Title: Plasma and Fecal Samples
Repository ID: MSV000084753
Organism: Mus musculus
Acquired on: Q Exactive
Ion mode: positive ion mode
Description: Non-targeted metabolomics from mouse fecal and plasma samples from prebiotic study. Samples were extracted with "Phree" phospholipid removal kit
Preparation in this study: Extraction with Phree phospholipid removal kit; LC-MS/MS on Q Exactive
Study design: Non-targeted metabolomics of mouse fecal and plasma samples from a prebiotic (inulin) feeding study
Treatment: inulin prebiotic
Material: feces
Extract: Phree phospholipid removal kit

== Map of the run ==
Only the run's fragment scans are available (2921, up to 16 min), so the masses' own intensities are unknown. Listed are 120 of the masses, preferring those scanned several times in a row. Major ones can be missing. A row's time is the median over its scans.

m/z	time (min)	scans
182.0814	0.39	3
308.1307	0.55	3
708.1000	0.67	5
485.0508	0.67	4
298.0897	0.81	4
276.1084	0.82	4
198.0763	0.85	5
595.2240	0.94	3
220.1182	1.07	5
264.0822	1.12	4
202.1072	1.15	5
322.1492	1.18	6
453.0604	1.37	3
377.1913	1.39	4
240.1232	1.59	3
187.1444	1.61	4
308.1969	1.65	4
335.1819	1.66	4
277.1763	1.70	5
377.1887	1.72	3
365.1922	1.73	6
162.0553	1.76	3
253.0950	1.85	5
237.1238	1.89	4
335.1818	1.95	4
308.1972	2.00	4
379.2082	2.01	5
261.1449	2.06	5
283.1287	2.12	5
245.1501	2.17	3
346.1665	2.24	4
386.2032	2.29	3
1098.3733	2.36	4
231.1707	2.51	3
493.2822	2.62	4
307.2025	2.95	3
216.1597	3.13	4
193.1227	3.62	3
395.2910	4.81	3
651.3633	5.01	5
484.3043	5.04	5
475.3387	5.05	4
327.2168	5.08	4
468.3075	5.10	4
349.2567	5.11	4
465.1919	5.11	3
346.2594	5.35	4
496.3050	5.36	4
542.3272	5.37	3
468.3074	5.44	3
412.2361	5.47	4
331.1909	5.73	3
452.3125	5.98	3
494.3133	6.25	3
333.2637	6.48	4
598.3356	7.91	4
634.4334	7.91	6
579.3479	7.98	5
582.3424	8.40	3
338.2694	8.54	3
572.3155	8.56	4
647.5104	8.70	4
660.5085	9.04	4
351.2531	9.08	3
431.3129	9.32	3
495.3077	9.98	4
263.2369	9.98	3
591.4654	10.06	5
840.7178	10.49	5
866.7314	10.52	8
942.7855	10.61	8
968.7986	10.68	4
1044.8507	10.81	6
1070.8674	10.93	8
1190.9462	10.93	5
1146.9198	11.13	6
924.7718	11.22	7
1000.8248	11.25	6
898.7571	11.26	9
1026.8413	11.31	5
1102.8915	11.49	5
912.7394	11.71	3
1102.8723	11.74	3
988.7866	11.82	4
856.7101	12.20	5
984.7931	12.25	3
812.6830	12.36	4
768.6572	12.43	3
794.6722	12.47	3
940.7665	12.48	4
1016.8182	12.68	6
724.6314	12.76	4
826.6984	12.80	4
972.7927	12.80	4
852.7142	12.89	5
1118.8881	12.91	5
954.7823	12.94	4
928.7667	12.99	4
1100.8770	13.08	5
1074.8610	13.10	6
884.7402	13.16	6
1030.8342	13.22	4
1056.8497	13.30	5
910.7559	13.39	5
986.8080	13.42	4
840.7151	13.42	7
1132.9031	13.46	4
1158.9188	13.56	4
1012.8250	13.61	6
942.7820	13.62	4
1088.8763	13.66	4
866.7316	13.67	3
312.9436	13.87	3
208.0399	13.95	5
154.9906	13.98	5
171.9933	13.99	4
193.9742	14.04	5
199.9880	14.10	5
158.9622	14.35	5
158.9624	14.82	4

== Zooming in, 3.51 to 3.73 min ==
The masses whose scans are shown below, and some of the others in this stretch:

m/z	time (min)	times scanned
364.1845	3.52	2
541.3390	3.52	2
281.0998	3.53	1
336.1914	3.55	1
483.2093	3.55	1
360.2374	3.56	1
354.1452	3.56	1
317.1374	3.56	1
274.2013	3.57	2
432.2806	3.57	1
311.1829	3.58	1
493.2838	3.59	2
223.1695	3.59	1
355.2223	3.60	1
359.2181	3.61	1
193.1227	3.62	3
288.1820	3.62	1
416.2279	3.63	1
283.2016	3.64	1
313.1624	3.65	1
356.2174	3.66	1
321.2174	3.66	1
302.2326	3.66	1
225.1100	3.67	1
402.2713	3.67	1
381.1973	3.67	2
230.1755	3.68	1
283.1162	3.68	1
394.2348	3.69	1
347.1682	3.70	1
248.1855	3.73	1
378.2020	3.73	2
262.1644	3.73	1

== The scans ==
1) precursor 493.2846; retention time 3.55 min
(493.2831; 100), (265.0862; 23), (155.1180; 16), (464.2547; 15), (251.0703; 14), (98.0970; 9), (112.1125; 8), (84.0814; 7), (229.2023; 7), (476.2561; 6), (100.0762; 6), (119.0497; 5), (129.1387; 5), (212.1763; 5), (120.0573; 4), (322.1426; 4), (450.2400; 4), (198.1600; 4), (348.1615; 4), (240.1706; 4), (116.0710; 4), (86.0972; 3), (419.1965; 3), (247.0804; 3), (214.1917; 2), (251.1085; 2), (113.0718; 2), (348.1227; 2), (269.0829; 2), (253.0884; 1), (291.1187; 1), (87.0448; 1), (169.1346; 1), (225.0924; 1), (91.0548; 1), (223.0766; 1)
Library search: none. No confident formula. Low-mass fragments fit 169.1346 C9H17N2O+, 129.1387 C7H17N2+, 116.0710 C5H10NO2+, 113.0718 C5H9N2O+, 112.1125 C7H14N+, 100.0762 C5H10NO+, 98.0970 C6H12N+, 91.0548 C7H7+, 87.0448 C4H7O2+, 86.0972 C5H12N+, 84.0814 C5H10N+. Often a marker: 84.0814 (lysine or pipecolate immonium); isomers are possible.

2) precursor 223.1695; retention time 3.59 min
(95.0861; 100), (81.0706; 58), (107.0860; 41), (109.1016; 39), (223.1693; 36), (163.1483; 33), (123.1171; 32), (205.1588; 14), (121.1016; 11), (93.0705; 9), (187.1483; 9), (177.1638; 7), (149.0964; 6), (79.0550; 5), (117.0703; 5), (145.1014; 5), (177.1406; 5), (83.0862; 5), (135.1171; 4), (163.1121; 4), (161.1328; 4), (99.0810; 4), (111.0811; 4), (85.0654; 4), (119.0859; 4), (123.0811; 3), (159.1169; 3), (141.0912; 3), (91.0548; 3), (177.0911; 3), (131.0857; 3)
Ion formula C14H23O2+; adduct and structure open.
Peaks: 223.1693 C14H23O2+ precursor; 205.1588 C14H21O+ loss of H2O; 187.1483 C14H19+ loss of 2 H2O; 177.1638 C13H21+ loss of CH2O2; 163.1483 C12H19+ loss of C2H4O2; 163.1121 C11H15O+ loss of C3H8O; 161.1328 C12H17+ loss of C2H6O2; 149.0964 C10H13O+ loss of C4H10O; 145.1014 C11H13+; 135.1171 C10H15+ loss of C4H8O2; 123.1171 C9H15+; 121.1016 C9H13+; 117.0703 C9H9+; 109.1016 C8H13+; 107.0860 C8H11+; 95.0861 C7H11+; 93.0705 C7H9+; 83.0862 C6H11+; 81.0706 C6H9+; 79.0550 C6H7+

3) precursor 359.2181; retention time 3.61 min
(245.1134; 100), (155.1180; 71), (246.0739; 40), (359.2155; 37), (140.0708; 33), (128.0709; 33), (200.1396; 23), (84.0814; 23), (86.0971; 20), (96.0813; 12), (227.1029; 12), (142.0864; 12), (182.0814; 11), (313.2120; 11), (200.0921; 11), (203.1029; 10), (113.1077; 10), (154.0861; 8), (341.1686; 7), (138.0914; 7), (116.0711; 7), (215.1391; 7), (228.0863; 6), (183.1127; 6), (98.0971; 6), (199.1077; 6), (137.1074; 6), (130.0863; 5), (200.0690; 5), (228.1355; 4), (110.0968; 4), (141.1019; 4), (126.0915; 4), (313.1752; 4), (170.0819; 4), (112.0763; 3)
C17H31N2O6+; most likely C17H30N2O6 as [M+H]+. No structure assigned. Class: Carboxylic acids and derivatives.
Peaks: 359.2155 C17H31N2O6+ precursor; 313.2120 C16H29N2O4+ loss of CH2O2; 245.1134 C10H17N2O5+; 228.0863 C10H14NO5+; 227.1029 C10H15N2O4+; 215.1391 C10H19N2O3+; 203.1029 C8H15N2O4+; 200.0921 C9H14NO4+; 199.1077 C9H15N2O3+; 183.1127 C9H15N2O2+; 182.0814 C9H12NO3+; 155.1180 C8H15N2O+; 154.0861 C8H12NO2+; 142.0864 C7H12NO2+; 140.0708 C7H10NO2+; 138.0914 C8H12NO+; 137.1074 C8H13N2+; 130.0863 C6H12NO2+; 128.0709 C6H10NO2+; 116.0711 C5H10NO2+; 113.1077 C6H13N2+; 110.0968 C7H12N+; 98.0971 C6H12N+; 96.0813 C6H10N+; 86.0971 C5H12N+; 84.0814 C5H10N+

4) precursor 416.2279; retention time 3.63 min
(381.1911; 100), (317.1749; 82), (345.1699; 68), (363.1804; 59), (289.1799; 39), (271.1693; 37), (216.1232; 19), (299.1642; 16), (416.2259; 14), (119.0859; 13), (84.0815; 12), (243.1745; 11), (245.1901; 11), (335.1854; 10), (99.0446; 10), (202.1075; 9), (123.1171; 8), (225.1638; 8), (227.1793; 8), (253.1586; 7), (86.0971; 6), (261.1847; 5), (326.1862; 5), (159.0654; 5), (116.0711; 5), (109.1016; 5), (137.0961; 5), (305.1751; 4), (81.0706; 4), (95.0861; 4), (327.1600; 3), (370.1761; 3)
Ion formula C20H34NO8+; adduct and structure open.
Peaks: 416.2259 C20H34NO8+ precursor; 381.1911 C20H29O7+ loss of H2O + NH3; 363.1804 C20H27O6+ loss of 2 H2O + NH3; 345.1699 C20H25O5+; 335.1854 C19H27O5+; 317.1749 C19H25O4+; 305.1751 C18H25O4+; 299.1642 C19H23O3+; 289.1799 C18H25O3+; 271.1693 C18H23O2+; 261.1847 C17H25O2+; 253.1586 C18H21O+; 245.1901 C17H25O+; 243.1745 C17H23O+; 227.1793 C17H23+; 225.1638 C17H21+; 216.1232 C10H18NO4+; 202.1075 C9H16NO4+; 159.0654 C7H11O4+; 137.0961 C9H13O+; 123.1171 C9H15+; 119.0859 C9H11+; 109.1016 C8H13+; 99.0446 C5H7O2+

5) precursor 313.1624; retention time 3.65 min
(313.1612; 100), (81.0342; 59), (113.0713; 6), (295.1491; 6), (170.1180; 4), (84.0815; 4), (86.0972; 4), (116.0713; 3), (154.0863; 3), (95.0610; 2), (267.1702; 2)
Ion formula probably C14H26NaO6+. This spectrum alone may not be enough to confirm it.
Peaks: 313.1612 C14H26NaO6+ precursor; 81.0342 C5H5O+

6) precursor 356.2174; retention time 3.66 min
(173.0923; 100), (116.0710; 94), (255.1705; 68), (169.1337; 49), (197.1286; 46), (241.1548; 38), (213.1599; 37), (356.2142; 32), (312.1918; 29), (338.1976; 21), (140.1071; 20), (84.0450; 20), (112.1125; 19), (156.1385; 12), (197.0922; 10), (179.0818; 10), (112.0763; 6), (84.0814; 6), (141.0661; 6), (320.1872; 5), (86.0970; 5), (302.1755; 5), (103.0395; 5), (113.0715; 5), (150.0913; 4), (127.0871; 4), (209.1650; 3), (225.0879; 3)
Ion formula probably C17H30N3O5+.
Peaks: 312.1918 C15H26N3O4+ loss of C2H4O; 255.1705 C13H23N2O3+; 241.1548 C12H21N2O3+; 213.1599 C11H21N2O2+; 197.1286 C10H17N2O2+; 197.0922 C9H13N2O3+; 179.0818 C9H11N2O2+; 173.0923 C7H13N2O3+; 169.1337 C9H17N2O+; 156.1385 C9H18NO+; 141.0661 C6H9N2O2+; 140.1071 C8H14NO+; 116.0710 C5H10NO2+; 113.0715 C5H9N2O+; 112.1125 C7H14N+; 112.0763 C6H10NO+; 103.0395 C4H7O3+; 86.0970 C5H12N+; 84.0814 C5H10N+; 84.0450 C4H6NO+

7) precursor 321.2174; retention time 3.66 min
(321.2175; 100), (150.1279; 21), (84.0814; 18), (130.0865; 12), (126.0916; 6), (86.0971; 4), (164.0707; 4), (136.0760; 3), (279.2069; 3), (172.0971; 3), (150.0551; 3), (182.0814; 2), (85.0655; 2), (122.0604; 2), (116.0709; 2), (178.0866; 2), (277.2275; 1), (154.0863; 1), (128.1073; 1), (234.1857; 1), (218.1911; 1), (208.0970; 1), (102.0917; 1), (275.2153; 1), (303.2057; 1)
C18H29N2O3+; most likely C18H28N2O3 as [M+H]+. No structure assigned. Class: Carboxylic acids and derivatives.
Peaks: 321.2175 C18H29N2O3+ precursor; 279.2069 C16H27N2O2+ loss of C2H2O; 277.2275 C17H29N2O+ loss of CO2; 234.1857 C15H24NO+ loss of C3H5NO2; 218.1911 C15H24N+; 182.0814 C9H12NO3+; 178.0866 C10H12NO2+; 172.0971 C8H14NO3+; 164.0707 C9H10NO2+; 154.0863 C8H12NO2+; 150.1279 C10H16N+; 150.0551 C8H8NO2+; 136.0760 C8H10NO+; 130.0865 C6H12NO2+; 128.1073 C7H14NO+; 126.0916 C7H12NO+; 122.0604 C7H8NO+; 116.0709 C5H10NO2+; 86.0971 C5H12N+; 85.0655 C5H9O+; 84.0814 C5H10N+

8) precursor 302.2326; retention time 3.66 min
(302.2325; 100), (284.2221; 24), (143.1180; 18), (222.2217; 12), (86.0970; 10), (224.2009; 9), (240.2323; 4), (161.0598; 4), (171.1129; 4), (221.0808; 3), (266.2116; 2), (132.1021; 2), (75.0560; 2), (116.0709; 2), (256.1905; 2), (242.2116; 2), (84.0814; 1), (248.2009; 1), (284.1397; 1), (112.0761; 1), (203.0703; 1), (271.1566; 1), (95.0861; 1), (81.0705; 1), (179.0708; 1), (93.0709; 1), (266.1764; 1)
C16H32NO4+; most likely C16H31NO4 as [M+H]+. No structure assigned. This scan alone may not settle the call.
Peaks: 302.2325 C16H32NO4+ precursor; 284.2221 C16H30NO3+ loss of H2O; 266.2116 C16H28NO2+ loss of 2 H2O; 256.1905 C14H26NO3+ loss of C2H6O; 248.2009 C16H26NO+ loss of 3 H2O; 242.2116 C14H28NO2+ loss of C2H4O2; 240.2323 C15H30NO+ loss of CH2O3; 224.2009 C14H26NO+ loss of C2H6O3; 222.2217 C15H28N+ loss of CH4O4; 132.1021 C6H14NO2+; 116.0709 C5H10NO2+; 112.0761 C6H10NO+; 95.0861 C7H11+; 86.0970 C5H12N+; 84.0814 C5H10N+

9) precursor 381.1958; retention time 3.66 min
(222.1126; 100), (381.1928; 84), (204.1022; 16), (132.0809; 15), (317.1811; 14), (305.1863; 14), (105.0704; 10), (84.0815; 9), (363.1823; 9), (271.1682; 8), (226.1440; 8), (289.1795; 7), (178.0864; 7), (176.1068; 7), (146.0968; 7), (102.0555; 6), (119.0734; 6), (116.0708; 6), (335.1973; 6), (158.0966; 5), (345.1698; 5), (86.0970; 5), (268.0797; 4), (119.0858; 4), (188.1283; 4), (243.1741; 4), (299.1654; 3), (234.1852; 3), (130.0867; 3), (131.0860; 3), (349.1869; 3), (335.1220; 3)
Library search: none. Tentative formulas, best first: C18H29N4O3S+ 0.19. Losses from the precursor: CH2O2 + H2O to 317.1811. Low-mass fragments fit 158.0966 C11H12N+, 146.0968 C10H12N+, 132.0809 C9H10N+, 116.0708 C5H10NO2+, 105.0704 C8H9+, 102.0555 C4H8NO2+, 84.0815 C5H10N+.

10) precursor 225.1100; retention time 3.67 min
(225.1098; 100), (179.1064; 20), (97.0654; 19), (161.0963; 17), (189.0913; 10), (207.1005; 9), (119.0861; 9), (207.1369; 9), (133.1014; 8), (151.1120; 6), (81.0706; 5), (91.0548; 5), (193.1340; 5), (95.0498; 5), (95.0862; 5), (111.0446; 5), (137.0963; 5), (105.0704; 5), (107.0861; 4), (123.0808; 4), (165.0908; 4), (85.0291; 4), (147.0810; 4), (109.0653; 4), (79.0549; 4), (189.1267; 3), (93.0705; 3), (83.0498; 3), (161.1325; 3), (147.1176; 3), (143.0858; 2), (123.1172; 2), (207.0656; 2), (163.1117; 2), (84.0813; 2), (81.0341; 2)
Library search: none. No confident formula. Losses from the precursor: H2O to 207.1005. Low-mass fragments fit 123.1172 C9H15+, 97.0654 C6H9O+, 95.0862 C7H11+, 85.0291 C4H5O2+, 84.0813 C5H10N+, 83.0498 C5H7O+, 81.0706 C6H9+.

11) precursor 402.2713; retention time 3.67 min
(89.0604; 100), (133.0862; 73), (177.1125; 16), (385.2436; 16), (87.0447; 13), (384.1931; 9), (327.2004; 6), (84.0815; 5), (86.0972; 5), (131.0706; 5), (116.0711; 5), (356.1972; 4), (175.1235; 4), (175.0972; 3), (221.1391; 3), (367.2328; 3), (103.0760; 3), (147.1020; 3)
C17H40NO9+; most likely C17H36O9 as [M+NH4]+. No structure assigned. Class: Organooxygen compounds. This scan alone may not settle the call.
Candidates for C17H36O9 [M+NH4]+, with the chance of each: COCCOCCOCCOCCOCCOCCOCCOCCO, p=0.19; OCCOCCOCCOCCCOCCOCCOCCOCCO (in silico), p=0.05; something else, p=0.76
Peaks: 385.2436 C17H37O9+ loss of NH3; 327.2004 C14H31O8+ loss of C3H9NO; 177.1125 C8H17O4+; 133.0862 C6H13O3+; 131.0706 C6H11O3+; 89.0604 C4H9O2+; 87.0447 C4H7O2+

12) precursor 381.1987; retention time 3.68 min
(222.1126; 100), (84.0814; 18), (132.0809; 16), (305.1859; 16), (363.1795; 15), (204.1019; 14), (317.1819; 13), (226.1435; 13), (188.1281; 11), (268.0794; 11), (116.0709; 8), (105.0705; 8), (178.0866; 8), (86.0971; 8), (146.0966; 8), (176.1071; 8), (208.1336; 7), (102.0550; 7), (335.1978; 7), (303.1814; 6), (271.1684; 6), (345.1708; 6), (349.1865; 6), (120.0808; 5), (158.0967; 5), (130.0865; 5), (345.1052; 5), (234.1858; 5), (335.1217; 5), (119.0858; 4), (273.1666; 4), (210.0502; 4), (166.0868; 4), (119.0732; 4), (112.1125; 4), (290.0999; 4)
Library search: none. No confident formula. Low-mass fragments fit 158.0967 C11H12N+, 146.0966 C10H12N+, 132.0809 C9H10N+, 130.0865 C6H12NO2+, 120.0808 C8H10N+, 116.0709 C5H10NO2+, 105.0705 C8H9+, 102.0550 C4H8NO2+, 86.0971 C5H12N+, 84.0814 C5H10N+. Often a marker: 84.0814 (lysine or pipecolate immonium); isomers are possible.

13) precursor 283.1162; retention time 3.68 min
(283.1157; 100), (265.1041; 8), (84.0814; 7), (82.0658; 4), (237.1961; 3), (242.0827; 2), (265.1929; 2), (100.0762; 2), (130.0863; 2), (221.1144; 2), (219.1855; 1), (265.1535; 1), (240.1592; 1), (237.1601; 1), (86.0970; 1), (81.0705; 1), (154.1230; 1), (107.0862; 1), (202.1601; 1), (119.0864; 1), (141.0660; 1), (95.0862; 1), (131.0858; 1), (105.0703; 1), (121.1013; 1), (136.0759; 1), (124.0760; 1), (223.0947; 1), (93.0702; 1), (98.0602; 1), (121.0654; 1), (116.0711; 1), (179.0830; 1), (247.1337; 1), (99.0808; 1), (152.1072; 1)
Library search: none. Tentative formulas, best first: C10H15N6O4+ 0.37. Low-mass fragments fit 141.0660 C6H9N2O2+, 136.0759 C8H10NO+, 131.0858 C10H11+, 124.0760 C7H10NO+, 121.1013 C9H13+, 121.0654 C8H9O+, 119.0864 C9H11+, 116.0711 C5H10NO2+, 107.0862 C8H11+, 105.0703 C8H9+, 100.0762 C5H10NO+, 99.0808 C6H11O+, 98.0602 C5H8NO+, 95.0862 C7H11+, 93.0702 C7H9+, 86.0970 C5H12N+, 84.0814 C5H10N+, 82.0658 C5H8N+, 81.0705 C6H9+. Often a marker: 84.0814 (lysine or pipecolate immonium); isomers are possible.

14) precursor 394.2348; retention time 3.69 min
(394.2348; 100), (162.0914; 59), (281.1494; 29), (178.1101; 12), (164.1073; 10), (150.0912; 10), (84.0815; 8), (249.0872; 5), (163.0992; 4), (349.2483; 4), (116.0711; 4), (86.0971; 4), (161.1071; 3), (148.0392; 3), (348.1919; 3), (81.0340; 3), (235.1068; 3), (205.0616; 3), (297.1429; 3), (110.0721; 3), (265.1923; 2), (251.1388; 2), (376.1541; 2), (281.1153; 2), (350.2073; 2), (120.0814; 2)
Ion formula probably C20H32N3O5+.
Peaks: 394.2348 C20H32N3O5+ precursor; 348.1919 C18H26N3O4+ loss of C2H6O; 281.1494 C14H21N2O4+; 265.1923 C15H25N2O2+; 249.0872 C12H13N2O4+; 205.0616 C10H9N2O3+; 178.1101 C10H14N2O+•; 164.1073 C10H14NO+; 162.0914 C10H12NO+; 161.1071 C10H13N2+; 150.0912 C9H12NO+; 148.0392 C8H6NO2+; 116.0711 C5H10NO2+; 110.0721 C5H8N3+; 86.0971 C5H12N+; 84.0815 C5H10N+; 81.0340 C5H5O+

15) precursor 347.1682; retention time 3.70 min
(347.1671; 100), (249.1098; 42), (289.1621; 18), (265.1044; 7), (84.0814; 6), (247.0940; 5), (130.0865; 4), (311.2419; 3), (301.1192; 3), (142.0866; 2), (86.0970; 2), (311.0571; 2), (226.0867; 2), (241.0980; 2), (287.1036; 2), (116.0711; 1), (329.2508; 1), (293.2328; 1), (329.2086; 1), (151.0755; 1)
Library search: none. No confident formula. Low-mass fragments fit 130.0865 C6H12NO2+, 84.0814 C5H10N+.

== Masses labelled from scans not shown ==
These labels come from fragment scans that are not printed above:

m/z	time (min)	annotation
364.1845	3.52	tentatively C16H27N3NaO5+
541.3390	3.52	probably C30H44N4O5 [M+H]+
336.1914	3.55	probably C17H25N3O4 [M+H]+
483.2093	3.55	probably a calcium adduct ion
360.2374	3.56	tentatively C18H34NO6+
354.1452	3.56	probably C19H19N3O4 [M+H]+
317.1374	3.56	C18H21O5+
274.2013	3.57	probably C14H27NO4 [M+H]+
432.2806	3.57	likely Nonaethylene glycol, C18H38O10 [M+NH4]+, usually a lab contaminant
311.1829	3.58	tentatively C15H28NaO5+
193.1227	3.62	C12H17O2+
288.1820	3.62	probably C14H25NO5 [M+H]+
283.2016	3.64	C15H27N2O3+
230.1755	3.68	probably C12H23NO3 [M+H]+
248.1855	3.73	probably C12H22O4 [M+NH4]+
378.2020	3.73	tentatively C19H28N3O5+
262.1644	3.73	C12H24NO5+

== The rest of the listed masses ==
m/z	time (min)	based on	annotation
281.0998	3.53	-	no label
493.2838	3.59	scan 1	no label
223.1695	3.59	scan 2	C14H23O2+
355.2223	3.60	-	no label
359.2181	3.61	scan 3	probably C17H30N2O6 [M+H]+
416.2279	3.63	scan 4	C20H34NO8+
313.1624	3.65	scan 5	tentatively C14H26NaO6+
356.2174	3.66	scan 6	tentatively C17H30N3O5+
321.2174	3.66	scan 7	probably C18H28N2O3 [M+H]+
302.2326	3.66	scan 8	probably C16H31NO4 [M+H]+
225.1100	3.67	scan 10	no label
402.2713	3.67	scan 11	probably C17H36O9 [M+NH4]+
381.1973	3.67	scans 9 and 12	no label
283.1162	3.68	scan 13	no label
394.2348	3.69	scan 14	tentatively C20H32N3O5+
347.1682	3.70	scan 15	no label